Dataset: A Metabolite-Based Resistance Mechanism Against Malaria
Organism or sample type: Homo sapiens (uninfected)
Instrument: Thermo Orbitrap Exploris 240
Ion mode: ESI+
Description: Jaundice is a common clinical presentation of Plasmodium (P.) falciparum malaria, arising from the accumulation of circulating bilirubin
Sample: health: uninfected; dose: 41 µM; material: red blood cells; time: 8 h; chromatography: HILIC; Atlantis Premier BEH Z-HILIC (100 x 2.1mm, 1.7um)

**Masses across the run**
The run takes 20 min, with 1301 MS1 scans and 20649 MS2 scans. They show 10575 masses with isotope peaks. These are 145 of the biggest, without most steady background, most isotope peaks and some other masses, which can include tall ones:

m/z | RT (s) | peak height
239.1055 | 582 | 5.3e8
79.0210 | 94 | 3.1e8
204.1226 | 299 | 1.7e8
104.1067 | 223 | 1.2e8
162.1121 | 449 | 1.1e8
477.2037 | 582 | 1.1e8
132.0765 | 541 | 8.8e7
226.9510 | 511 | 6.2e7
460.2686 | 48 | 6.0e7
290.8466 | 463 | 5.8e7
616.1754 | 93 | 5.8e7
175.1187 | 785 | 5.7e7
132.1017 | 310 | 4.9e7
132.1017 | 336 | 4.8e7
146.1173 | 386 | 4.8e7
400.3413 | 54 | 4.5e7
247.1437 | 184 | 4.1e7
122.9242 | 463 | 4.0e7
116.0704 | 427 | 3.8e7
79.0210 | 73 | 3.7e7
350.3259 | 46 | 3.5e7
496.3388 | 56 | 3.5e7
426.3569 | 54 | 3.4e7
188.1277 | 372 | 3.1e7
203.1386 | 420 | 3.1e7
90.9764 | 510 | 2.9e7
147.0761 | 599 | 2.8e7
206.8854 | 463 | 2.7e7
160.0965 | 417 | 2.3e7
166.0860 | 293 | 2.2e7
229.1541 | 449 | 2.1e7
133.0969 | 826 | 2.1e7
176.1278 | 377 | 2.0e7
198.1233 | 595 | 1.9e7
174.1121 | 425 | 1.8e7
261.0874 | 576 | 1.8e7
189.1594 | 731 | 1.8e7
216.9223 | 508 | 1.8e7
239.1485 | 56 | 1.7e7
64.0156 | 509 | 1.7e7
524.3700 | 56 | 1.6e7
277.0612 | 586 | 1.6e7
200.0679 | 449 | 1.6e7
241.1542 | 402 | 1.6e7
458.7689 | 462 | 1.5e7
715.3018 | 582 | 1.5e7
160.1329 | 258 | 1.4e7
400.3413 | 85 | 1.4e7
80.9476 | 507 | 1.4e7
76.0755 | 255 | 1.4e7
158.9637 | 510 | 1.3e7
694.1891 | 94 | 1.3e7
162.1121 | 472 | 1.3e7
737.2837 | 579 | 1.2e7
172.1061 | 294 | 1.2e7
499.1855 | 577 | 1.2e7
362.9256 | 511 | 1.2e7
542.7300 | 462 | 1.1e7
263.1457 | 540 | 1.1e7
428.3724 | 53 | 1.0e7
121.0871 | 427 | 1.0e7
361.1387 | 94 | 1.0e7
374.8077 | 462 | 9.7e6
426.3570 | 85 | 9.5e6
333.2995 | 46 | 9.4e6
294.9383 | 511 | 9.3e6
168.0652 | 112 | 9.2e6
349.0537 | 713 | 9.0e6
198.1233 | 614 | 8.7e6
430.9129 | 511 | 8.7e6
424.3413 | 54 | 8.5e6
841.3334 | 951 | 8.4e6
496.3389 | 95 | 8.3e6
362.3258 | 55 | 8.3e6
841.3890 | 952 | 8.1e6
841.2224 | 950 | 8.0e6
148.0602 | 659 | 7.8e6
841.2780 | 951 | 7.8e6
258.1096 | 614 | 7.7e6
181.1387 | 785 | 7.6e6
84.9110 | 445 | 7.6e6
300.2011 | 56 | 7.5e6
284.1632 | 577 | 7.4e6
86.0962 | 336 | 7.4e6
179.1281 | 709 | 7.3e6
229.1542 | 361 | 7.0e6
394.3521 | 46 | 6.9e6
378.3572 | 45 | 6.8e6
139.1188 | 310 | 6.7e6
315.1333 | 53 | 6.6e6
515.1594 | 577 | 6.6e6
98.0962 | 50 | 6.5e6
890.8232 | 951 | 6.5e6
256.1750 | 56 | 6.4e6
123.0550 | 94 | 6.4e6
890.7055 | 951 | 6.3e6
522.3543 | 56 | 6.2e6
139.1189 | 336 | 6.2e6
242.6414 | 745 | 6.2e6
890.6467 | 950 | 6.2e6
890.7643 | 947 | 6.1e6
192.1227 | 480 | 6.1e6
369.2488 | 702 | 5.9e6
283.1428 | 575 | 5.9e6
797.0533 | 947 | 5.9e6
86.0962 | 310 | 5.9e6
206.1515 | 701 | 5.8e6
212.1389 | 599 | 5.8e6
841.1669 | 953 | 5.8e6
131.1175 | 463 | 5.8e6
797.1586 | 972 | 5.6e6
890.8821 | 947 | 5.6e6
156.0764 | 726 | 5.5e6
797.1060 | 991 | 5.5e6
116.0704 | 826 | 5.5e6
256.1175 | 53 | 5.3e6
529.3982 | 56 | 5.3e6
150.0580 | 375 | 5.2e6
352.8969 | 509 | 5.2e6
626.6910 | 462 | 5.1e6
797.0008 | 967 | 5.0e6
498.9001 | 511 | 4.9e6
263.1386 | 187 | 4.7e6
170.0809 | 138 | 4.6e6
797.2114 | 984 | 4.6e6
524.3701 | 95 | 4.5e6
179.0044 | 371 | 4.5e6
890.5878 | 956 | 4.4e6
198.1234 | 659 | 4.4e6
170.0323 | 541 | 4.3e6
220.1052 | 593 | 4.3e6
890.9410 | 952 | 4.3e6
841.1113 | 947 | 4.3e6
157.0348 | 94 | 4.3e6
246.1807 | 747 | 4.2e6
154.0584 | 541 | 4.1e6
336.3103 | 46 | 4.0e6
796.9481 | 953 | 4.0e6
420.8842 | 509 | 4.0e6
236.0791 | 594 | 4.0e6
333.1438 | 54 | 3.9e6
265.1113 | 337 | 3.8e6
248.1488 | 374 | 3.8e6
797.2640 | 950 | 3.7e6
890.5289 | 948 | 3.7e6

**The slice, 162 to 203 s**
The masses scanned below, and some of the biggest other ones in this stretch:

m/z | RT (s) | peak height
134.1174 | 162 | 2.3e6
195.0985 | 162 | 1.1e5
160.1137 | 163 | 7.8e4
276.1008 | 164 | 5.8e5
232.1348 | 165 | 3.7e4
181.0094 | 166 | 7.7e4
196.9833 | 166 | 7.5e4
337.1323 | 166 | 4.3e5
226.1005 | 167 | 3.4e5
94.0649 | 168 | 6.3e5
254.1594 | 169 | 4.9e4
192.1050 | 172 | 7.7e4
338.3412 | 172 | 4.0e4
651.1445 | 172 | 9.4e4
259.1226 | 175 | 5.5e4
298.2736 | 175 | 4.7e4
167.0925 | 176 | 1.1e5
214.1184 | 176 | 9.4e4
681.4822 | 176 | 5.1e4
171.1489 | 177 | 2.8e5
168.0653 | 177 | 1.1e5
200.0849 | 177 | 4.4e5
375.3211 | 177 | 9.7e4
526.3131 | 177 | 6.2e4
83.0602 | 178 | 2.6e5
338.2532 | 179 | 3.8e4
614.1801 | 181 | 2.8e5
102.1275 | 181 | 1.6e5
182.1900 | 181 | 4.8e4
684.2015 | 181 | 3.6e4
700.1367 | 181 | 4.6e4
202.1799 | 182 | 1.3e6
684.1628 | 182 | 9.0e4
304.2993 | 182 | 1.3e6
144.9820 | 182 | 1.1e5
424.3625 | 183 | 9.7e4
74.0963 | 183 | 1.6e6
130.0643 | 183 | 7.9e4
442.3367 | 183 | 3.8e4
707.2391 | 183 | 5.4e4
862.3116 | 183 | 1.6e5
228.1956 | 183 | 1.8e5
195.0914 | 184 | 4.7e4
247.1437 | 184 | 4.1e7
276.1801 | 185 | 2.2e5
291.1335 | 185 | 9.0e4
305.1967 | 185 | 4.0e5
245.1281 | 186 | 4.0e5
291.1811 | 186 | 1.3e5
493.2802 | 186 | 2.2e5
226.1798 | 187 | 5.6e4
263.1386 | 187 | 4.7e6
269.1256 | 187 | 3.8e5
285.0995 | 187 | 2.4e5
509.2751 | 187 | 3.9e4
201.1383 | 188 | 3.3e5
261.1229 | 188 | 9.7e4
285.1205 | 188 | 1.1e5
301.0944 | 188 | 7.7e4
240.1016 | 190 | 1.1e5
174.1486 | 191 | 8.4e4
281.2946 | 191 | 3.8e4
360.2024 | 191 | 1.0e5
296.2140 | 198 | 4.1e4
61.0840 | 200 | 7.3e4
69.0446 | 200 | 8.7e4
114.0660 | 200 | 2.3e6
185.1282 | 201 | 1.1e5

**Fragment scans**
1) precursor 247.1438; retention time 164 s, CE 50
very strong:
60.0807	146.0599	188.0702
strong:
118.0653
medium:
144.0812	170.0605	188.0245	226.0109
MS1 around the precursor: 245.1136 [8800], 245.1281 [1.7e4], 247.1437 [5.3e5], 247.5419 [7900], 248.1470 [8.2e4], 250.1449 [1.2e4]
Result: [M+H]+ of Hypaphorine (C14H18N2O2); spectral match. C[N+](C)(C)C(Cc1c[nH]c2ccccc12)C(=O)[O-].
Fragment ions:
60.0807: C3H10N+ protonated trimethylamine
118.0653: C8H8N+
144.0812: C10H10N+
146.0599: C9H8NO+
170.0605: C11H8NO+
188.0702: C11H10NO2+ loss of C3H9N

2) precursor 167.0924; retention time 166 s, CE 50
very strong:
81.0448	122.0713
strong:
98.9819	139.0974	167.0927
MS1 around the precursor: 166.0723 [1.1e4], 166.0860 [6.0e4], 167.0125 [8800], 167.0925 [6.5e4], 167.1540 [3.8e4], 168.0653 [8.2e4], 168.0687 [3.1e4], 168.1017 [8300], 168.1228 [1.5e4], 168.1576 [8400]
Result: Ion C7H11N4O+, likely [M+H]+ of C7H10N4O; structure open.
Fragment ions:
81.0448: C4H5N2+ loss of C3H6N2O
122.0713: C6H8N3+ loss of CH3NO
139.0974: C6H11N4+ loss of CO
167.0927: C7H11N4O+ (precursor)
Chance of each structure for C7H10N4O [M+H]+:
4-amino-5-formamidomethyl-2-methylpyrimidine, Cc1ncc(CNC=O)c(N)n1, p=40%
3-methyl-7,8-dihydro-4H-imidazo[4,5-d][1,3]diazepin-8-ol, Cn1cnc2c1NC=NCC2O, p=10%
Cc1cnc(CNC=O)nc1N (in silico), p=6%
not listed, p=44%

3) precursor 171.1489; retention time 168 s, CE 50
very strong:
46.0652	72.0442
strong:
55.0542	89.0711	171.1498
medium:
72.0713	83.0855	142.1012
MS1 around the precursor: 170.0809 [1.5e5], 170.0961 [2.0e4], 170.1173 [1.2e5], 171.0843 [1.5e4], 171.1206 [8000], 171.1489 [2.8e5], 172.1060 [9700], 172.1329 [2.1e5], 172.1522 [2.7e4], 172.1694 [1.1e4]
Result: Best structure, with high confidence: 3-Cyclohexyl-1,1-dimethylurea, CN(C)C(=O)NC1CCCCC1 (C9H18N2O, [M+H]+).
Fragment ions:
46.0652: C2H8N+
55.0542: C4H7+
72.0442: C3H6NO+ loss of C6H13N
83.0855: C6H11+ loss of C3H8N2O
89.0711: C3H9N2O+ loss of C6H10
171.1498: C9H19N2O+ (precursor)
Chance of each structure for C9H18N2O [M+H]+:
3-Cyclohexyl-1,1-dimethylurea, CN(C)C(=O)NC1CCCCC1, p=92%
not listed, p=8%

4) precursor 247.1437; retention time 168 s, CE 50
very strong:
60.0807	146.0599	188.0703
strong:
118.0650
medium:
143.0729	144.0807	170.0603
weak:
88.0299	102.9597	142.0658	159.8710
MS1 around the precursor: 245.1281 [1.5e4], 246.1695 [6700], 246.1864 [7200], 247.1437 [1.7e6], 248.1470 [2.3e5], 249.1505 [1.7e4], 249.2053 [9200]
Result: Putatively Hypaphorine (C14H18N2O2, [M+H]+): C[N+](C)(C)C(Cc1c[nH]c2ccccc12)C(=O)[O-] Stereochemistry is not determined. (Organic acids and derivatives / Carboxylic acids and derivatives).
Fragment ions:
60.0807: C3H10N+ protonated trimethylamine
118.0650: C8H8N+
142.0658: C10H8N+
144.0807: C10H10N+
146.0599: C9H8NO+
170.0603: C11H8NO+
188.0703: C11H10NO2+ loss of C3H9N

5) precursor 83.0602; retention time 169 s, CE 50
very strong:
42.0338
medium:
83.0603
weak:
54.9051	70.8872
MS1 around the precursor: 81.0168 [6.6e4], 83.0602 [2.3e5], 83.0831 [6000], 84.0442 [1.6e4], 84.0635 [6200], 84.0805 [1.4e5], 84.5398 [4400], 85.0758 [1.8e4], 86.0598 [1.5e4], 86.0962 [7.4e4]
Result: Composition C4H7N2+; not identified further.
Fragment ions:
42.0338: C2H4N+ loss of C2H3N
83.0603: C4H7N2+ (precursor)

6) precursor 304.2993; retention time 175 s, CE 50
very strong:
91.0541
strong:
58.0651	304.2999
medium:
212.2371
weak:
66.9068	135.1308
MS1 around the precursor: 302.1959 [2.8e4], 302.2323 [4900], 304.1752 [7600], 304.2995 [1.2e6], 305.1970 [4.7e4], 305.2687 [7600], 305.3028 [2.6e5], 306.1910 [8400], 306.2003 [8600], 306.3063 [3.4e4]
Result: Composition C21H38N+; not identified further.
Fragment ions:
58.0651: C3H8N+
91.0541: C7H7+
212.2371: C14H30N+ loss of C7H8
304.2999: C21H38N+ (precursor)

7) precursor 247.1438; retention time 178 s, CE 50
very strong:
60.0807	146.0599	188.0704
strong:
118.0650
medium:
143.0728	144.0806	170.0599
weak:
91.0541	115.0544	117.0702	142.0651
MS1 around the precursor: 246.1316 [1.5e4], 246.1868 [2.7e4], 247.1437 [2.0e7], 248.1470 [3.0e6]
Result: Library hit: Hypaphorine; C14H18N2O2; [M+H]+; C[N+](C)(C)C(Cc1c[nH]c2ccccc12)C(=O)[O-]. Isomers are not excluded.
Fragment ions:
60.0807: C3H10N+ protonated trimethylamine
91.0541: C7H7+
115.0544: C9H7+
117.0702: C9H9+
118.0650: C8H8N+
142.0651: C10H8N+
144.0806: C10H10N+
146.0599: C9H8NO+
170.0599: C11H8NO+
188.0704: C11H10NO2+ loss of C3H9N

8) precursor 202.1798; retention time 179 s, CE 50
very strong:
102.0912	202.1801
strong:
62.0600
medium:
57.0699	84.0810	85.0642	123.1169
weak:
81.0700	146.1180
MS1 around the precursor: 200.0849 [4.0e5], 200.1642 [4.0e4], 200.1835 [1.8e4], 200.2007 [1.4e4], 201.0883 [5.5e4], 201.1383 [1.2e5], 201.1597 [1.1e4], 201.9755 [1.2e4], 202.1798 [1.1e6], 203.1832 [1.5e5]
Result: [M+H]+ of 4-Hydroxy-1-(2-hydroxyethyl)-2,2,6,6-tetramethylpiperidine (C11H23NO2); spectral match. CC1(C)CC(O)CC(C)(C)N1CCO No standard was run, so an isomer is possible.
Fragment ions:
57.0699: C4H9+
62.0600: C2H8NO+
81.0700: C6H9+
84.0810: C5H10N+ tetrahydropyridinium (piperidine type)
85.0642: C5H9O+
102.0912: C5H12NO+
123.1169: C9H15+
146.1180: C7H16NO2+ loss of C4H8
202.1801: C11H24NO2+ (precursor)

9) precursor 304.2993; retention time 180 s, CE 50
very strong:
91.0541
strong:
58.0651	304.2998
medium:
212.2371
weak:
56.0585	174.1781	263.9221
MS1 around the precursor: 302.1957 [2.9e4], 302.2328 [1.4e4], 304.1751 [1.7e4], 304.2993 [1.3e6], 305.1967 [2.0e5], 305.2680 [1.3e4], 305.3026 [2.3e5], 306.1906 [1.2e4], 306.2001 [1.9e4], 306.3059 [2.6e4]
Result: Composition C21H38N+; not identified further.
Fragment ions:
58.0651: C3H8N+
91.0541: C7H7+
212.2371: C14H30N+ loss of C7H8
304.2998: C21H38N+ (precursor)

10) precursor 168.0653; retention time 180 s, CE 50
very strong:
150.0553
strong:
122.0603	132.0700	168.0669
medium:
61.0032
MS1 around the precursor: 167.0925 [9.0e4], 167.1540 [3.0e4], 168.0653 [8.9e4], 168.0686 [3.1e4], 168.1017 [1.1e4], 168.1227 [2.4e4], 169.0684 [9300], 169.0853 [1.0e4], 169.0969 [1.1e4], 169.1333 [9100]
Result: Ion C8H10NO3+, likely [M+H]+ of C8H9NO3; structure open.
Fragment ions:
122.0603: C7H8NO+ loss of CH2O2
150.0553: C8H8NO2+ loss of H2O
168.0669: C8H10NO3+ (precursor)
Chance of each structure for C8H9NO3 [M+H]+:
Pyridoxal, Cc1ncc(CO)c(C=O)c1O, p=43%
3-amino-4-(2-methylpropanoyl)cyclobut-3-ene-1,2-dione, CC(C)C(=O)c1c(N)c(=O)c1=O, p=4%
2-(2-hydroxyethylamino)cyclohexa-2,5-diene-1,4-dione, O=C1C=CC(=O)C(NCCO)=C1, p=4%
not listed, p=49%

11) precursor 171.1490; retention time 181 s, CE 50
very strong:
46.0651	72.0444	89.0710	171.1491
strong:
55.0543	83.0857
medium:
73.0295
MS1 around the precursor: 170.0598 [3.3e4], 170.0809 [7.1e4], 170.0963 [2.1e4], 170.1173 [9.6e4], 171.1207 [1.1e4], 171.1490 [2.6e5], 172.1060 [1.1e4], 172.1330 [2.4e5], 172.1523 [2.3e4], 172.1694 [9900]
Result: Best structure, with high confidence: 3-Cyclohexyl-1,1-dimethylurea, CN(C)C(=O)NC1CCCCC1 (C9H18N2O, [M+H]+). Class: Organic carbonic acids and derivatives.
Fragment ions:
46.0651: C2H8N+
55.0543: C4H7+
72.0444: C3H6NO+ loss of C6H13N
83.0857: C6H11+ loss of C3H8N2O
89.0710: C3H9N2O+ loss of C6H10
171.1491: C9H19N2O+ (precursor)
Chance of each structure for C9H18N2O [M+H]+:
3-Cyclohexyl-1,1-dimethylurea, CN(C)C(=O)NC1CCCCC1, p=92%
not listed, p=8%

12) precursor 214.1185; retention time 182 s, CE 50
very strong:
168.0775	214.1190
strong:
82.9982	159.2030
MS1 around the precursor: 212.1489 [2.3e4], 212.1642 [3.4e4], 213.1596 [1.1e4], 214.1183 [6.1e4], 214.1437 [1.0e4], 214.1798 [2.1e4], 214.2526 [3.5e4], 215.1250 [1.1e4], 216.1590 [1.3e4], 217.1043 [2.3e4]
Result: Ion formula probably C9H16N3O3+. This scan alone may not settle the call. The spectrum may be mixed.

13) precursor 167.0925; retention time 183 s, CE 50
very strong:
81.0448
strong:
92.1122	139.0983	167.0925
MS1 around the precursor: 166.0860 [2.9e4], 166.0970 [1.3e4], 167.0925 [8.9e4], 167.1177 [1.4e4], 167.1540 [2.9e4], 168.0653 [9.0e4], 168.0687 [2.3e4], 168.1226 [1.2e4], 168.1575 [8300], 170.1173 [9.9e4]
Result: Ion C7H11N4O+, likely [M+H]+ of C7H10N4O; structure open.
Fragment ions:
81.0448: C4H5N2+ loss of C3H6N2O
139.0983: C6H11N4+ loss of CO
167.0925: C7H11N4O+ (precursor)
Chance of each structure for C7H10N4O [M+H]+:
4-amino-5-formamidomethyl-2-methylpyrimidine, Cc1ncc(CNC=O)c(N)n1, p=44%
Cc1cnc(CNC=O)nc1N (in silico), p=6%
not listed, p=50%

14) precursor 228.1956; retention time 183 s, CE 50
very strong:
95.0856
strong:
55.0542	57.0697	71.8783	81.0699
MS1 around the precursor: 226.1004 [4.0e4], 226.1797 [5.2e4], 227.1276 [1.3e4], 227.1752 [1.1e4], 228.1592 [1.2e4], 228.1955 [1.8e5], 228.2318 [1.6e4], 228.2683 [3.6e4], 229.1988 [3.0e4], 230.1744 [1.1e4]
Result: Composition C13H26NO2+; not identified further.
Fragment ions:
55.0542: C4H7+
57.0697: C4H9+
81.0699: C6H9+
95.0856: C7H11+

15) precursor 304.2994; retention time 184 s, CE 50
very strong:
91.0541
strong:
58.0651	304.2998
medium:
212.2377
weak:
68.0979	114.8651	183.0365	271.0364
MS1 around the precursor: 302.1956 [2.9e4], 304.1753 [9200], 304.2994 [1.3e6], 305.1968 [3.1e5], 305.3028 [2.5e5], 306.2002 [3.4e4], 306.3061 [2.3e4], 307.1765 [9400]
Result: Composition C21H38N+; not identified further.
Fragment ions:
58.0651: C3H8N+
91.0541: C7H7+
212.2377: C14H30N+ loss of C7H8
304.2998: C21H38N+ (precursor)

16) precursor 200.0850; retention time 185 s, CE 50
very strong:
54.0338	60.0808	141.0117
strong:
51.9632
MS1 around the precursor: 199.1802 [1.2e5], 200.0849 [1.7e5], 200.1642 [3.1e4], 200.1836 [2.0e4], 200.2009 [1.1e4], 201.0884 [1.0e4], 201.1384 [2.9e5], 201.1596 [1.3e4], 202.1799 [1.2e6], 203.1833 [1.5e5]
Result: Ion formula probably C8H14N3OS+.
Fragment ions:
54.0338: C3H4N+
60.0808: C3H10N+
141.0117: C5H5N2OS+ loss of C3H9N

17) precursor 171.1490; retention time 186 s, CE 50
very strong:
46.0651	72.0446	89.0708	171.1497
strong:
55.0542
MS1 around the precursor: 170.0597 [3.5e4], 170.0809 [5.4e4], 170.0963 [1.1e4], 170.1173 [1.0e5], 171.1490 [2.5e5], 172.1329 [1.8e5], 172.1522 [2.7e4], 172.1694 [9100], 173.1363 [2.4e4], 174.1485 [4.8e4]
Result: Ion C9H19N2O+, likely [M+H]+ of C9H18N2O; structure open. Class: Organic carbonic acids and derivatives.
Fragment ions:
46.0651: C2H8N+
55.0542: C4H7+
72.0446: C3H6NO+ loss of C6H13N
89.0708: C3H9N2O+ loss of C6H10
171.1497: C9H19N2O+ (precursor)
Chance of each structure for C9H18N2O [M+H]+:
3-Cyclohexyl-1,1-dimethylurea, CN(C)C(=O)NC1CCCCC1, p=19%
not listed, p=81%

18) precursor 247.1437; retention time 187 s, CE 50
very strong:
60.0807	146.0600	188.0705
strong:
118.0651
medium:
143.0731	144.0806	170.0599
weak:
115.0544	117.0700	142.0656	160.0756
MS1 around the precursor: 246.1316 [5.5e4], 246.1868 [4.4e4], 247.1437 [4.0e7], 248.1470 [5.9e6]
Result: Level 2: Hypaphorine | C14H18N2O2 | [M+H]+ | C[N+](C)(C)C(Cc1c[nH]c2ccccc12)C(=O)[O-] Stereochemistry is not determined. Class: Organic acids and derivatives > Carboxylic acids and derivatives.
Fragment ions:
60.0807: C3H10N+ protonated trimethylamine
115.0544: C9H7+
117.0700: C9H9+
118.0651: C8H8N+
142.0656: C10H8N+
144.0806: C10H10N+
146.0600: C9H8NO+
160.0756: C10H10NO+ loss of C4H9NO
170.0599: C11H8NO+
188.0705: C11H10NO2+ loss of C3H9N

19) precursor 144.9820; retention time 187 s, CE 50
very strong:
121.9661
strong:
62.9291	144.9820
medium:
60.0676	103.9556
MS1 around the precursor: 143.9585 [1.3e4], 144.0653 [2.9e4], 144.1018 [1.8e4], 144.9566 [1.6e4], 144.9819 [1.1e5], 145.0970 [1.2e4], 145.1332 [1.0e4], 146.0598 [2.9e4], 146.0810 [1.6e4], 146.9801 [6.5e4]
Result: Likely inorganic or metal-containing ion.

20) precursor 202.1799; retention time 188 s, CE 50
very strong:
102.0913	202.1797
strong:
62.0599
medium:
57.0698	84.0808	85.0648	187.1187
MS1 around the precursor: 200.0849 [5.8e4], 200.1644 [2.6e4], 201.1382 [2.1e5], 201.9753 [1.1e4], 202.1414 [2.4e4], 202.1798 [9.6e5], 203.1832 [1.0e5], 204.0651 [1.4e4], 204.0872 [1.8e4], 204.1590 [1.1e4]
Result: 4-Hydroxy-1-(2-hydroxyethyl)-2,2,6,6-tetramethylpiperidine, C11H23NO2, [M+H]+, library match (level 2). SMILES CC1(C)CC(O)CC(C)(C)N1CCO Regioisomers cannot be ruled out by MS2.
Fragment ions:
57.0698: C4H9+
62.0599: C2H8NO+
84.0808: C5H10N+ tetrahydropyridinium (piperidine type)
85.0648: C5H9O+
102.0913: C5H12NO+
202.1797: C11H24NO2+ (precursor)

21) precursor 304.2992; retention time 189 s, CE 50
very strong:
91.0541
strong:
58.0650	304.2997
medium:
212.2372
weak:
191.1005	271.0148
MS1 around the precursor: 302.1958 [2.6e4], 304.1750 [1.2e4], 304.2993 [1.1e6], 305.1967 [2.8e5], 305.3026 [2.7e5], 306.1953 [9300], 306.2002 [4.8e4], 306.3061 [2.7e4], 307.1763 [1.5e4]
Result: [M]+ of C21H38N: Benzododecinium, CCCCCCCCCCCC[N+](C)(C)Cc1ccccc1, or an isomer much like it. Class: Benzene and substituted derivatives.
Fragment ions:
58.0650: C3H8N+
91.0541: C7H7+
212.2372: C14H30N+ loss of C7H8
304.2997: C21H38N+ (precursor)

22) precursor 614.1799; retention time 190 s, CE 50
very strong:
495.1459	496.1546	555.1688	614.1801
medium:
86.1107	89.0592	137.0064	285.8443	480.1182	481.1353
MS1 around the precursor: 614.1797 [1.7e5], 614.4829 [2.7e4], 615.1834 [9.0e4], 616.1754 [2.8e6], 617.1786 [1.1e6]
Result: Low-mass fragments fit 89.0592 C4H9O2+. Formula: undetermined. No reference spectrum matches.

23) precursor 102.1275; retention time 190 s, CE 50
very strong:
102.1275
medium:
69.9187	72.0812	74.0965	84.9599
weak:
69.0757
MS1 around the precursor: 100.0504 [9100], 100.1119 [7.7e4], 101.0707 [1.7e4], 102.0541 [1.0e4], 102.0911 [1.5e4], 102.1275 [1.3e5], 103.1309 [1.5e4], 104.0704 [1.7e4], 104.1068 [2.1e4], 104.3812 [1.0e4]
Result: Ion C6H16N+, likely [M+H]+ of C6H15N; structure open. Class: Organonitrogen compounds.
Fragment ions:
72.0812: C4H10N+ loss of C2H6
74.0965: C4H12N+ loss of C2H4
102.1275: C6H16N+ (precursor)
Chance of each structure for C6H15N [M+H]+:
Triethylamine, CCN(CC)CC, p=48%
hexylamine, CCCCCCN, p=13%
not listed, p=39%

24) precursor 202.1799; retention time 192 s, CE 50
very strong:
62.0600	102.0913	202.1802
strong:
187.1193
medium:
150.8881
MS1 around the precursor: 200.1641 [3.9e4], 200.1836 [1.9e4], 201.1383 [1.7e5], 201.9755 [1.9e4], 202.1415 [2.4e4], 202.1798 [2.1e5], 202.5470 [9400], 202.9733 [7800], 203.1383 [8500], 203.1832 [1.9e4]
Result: Likely 4-Hydroxy-1-(2-hydroxyethyl)-2,2,6,6-tetramethylpiperidine, CC1(C)CC(O)CC(C)(C)N1CCO (C11H23NO2, [M+H]+).
Fragment ions:
62.0600: C2H8NO+
102.0913: C5H12NO+
202.1802: C11H24NO2+ (precursor)
Chance of each structure for C11H23NO2 [M+H]+:
4-Hydroxy-1-(2-hydroxyethyl)-2,2,6,6-tetramethylpiperidine, CC1(C)CC(O)CC(C)(C)N1CCO, p=83%
not listed, p=17%

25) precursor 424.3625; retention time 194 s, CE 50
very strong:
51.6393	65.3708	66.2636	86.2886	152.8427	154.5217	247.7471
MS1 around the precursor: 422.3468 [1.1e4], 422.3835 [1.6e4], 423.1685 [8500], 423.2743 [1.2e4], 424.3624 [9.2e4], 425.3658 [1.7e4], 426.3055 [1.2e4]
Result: Ion formula probably C22H50NO6+. This scan alone may not settle the call. Much of the strong signal is not assigned to this ion.

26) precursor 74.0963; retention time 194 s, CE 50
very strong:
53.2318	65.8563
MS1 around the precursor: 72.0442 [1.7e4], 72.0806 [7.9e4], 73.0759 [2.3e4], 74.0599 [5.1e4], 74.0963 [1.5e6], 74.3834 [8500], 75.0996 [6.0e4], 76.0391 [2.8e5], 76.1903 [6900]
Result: Composition C4H12N+; not identified further. This scan alone may not settle the call. Much of the strong signal is not assigned to this ion.

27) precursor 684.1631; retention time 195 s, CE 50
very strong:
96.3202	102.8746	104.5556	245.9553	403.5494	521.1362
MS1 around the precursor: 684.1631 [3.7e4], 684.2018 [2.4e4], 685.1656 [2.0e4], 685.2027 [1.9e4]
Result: Likely siloxane background ion. This scan alone may not settle the call.

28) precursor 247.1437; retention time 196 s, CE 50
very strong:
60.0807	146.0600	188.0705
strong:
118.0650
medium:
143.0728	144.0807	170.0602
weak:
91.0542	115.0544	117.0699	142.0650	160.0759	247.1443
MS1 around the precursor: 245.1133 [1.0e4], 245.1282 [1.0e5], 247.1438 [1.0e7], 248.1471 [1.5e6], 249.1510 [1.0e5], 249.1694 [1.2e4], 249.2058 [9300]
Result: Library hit: Hypaphorine; C14H18N2O2; [M+H]+; C[N+](C)(C)C(Cc1c[nH]c2ccccc12)C(=O)[O-]. Stereochemistry is not determined. (Organic acids and derivatives / Carboxylic acids and derivatives).
Fragment ions:
60.0807: C3H10N+ protonated trimethylamine
91.0542: C7H7+
115.0544: C9H7+
117.0699: C9H9+
118.0650: C8H8N+
142.0650: C10H8N+
144.0807: C10H10N+
146.0600: C9H8NO+
160.0759: C10H10NO+ loss of C4H9NO
170.0602: C11H8NO+
188.0705: C11H10NO2+ loss of C3H9N
247.1443: C14H19N2O2+ (precursor)

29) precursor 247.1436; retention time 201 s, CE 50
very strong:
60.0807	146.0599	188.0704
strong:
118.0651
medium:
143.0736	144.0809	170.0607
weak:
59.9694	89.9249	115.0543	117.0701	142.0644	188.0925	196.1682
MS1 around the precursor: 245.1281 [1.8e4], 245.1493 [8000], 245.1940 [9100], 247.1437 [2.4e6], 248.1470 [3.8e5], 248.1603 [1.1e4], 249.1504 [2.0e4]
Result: [M+H]+ of Hypaphorine (C14H18N2O2); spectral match. C[N+](C)(C)C(Cc1c[nH]c2ccccc12)C(=O)[O-]. (Carboxylic acids and derivatives).
Fragment ions:
60.0807: C3H10N+ protonated trimethylamine
115.0543: C9H7+
117.0701: C9H9+
118.0651: C8H8N+
142.0644: C10H8N+
144.0809: C10H10N+
146.0599: C9H8NO+
170.0607: C11H8NO+
188.0704: C11H10NO2+ loss of C3H9N

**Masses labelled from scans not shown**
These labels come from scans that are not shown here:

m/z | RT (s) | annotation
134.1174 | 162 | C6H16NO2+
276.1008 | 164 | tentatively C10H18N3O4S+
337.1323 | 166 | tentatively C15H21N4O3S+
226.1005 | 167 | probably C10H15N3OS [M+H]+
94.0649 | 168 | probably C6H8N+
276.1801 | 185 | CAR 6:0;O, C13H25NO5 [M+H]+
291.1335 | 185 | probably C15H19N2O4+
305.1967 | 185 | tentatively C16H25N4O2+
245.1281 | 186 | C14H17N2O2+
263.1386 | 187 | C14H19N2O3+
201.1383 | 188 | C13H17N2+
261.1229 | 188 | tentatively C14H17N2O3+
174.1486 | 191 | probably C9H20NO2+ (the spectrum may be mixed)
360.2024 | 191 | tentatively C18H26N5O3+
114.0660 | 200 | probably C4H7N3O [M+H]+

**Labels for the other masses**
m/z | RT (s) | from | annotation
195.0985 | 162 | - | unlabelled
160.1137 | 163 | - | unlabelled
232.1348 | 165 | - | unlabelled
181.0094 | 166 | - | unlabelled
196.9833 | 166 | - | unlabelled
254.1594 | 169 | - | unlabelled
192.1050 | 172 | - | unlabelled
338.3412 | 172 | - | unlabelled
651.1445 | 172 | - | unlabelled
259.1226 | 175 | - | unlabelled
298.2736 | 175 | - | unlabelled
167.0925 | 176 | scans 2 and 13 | probably C7H10N4O [M+H]+
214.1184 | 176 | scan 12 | tentatively C9H16N3O3+ (the spectrum may be mixed)
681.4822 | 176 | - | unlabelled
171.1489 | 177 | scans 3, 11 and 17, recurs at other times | 3-Cyclohexyl-1,1-dimethylurea, C9H18N2O [M+H]+ (perhaps background, or a peak's tail)
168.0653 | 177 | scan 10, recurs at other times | probably C8H9NO3 [M+H]+ (perhaps background, or a peak's tail)
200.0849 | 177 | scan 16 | tentatively C8H14N3OS+
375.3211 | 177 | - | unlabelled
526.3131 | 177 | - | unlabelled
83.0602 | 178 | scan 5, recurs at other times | C4H7N2+ (perhaps background, or a peak's tail)
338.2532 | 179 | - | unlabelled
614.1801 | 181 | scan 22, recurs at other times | unlabelled (perhaps background, or a peak's tail)
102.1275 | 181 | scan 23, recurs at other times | probably C6H15N [M+H]+ (perhaps background, or a peak's tail)
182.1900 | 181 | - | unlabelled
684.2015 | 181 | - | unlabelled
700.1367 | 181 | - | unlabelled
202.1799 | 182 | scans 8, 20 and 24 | putatively 4-Hydroxy-1-(2-hydroxyethyl)-2,2,6,6-tetramethylpiperidine, C11H23NO2 [M+H]+, usually a lab contaminant
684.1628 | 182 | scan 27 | probably a siloxane background ion
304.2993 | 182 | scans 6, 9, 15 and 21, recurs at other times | Benzododecinium or an isomer, C21H38N [M]+, usually a lab contaminant (perhaps background, or a peak's tail)
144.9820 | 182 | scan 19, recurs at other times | probably an inorganic or metal-containing ion (perhaps background, or a peak's tail)
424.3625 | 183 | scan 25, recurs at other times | tentatively C22H50NO6+ (the spectrum may be mixed) (perhaps background, or a peak's tail)
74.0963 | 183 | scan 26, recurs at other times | probably C4H12N+ (the spectrum may be mixed) (perhaps background, or a peak's tail)
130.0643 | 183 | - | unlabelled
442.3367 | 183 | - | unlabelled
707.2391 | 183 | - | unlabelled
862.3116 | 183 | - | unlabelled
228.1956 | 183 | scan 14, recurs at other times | C13H26NO2+ (perhaps background, or a peak's tail)
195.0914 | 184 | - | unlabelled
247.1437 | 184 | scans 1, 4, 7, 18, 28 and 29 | putatively Hypaphorine, C14H18N2O2 [M+H]+
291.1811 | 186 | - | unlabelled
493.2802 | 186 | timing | probably [2M+H]+ of the molecule that gives 247.1437 (putatively Hypaphorine)
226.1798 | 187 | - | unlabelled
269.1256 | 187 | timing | probably [M+Na]+ of the molecule that gives 247.1437 (putatively Hypaphorine)
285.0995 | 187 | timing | probably [M+K]+ of the molecule that gives 247.1437 (putatively Hypaphorine)
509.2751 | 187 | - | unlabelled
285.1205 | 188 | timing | probably [M+Na]+ of the molecule that gives 263.1386 (C14H18N2O3)
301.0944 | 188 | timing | probably [M+K]+ of the molecule that gives 263.1386 (C14H18N2O3)
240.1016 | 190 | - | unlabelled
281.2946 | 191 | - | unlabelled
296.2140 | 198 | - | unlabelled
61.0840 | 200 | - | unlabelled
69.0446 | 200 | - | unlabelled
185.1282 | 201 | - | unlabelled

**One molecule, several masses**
- At 184 s, 4 masses probably come from one molecule, putatively Hypaphorine (C14H18N2O2): 247.1437 [M+H]+, 269.1256 [M+Na]+, 285.0995 [M+K]+ and 493.2802 [2M+H]+.
- At 187 s, 3 masses probably come from one molecule, C14H18N2O3: 263.1386 [M+H]+, 285.1205 [M+Na]+ and 301.0944 [M+K]+.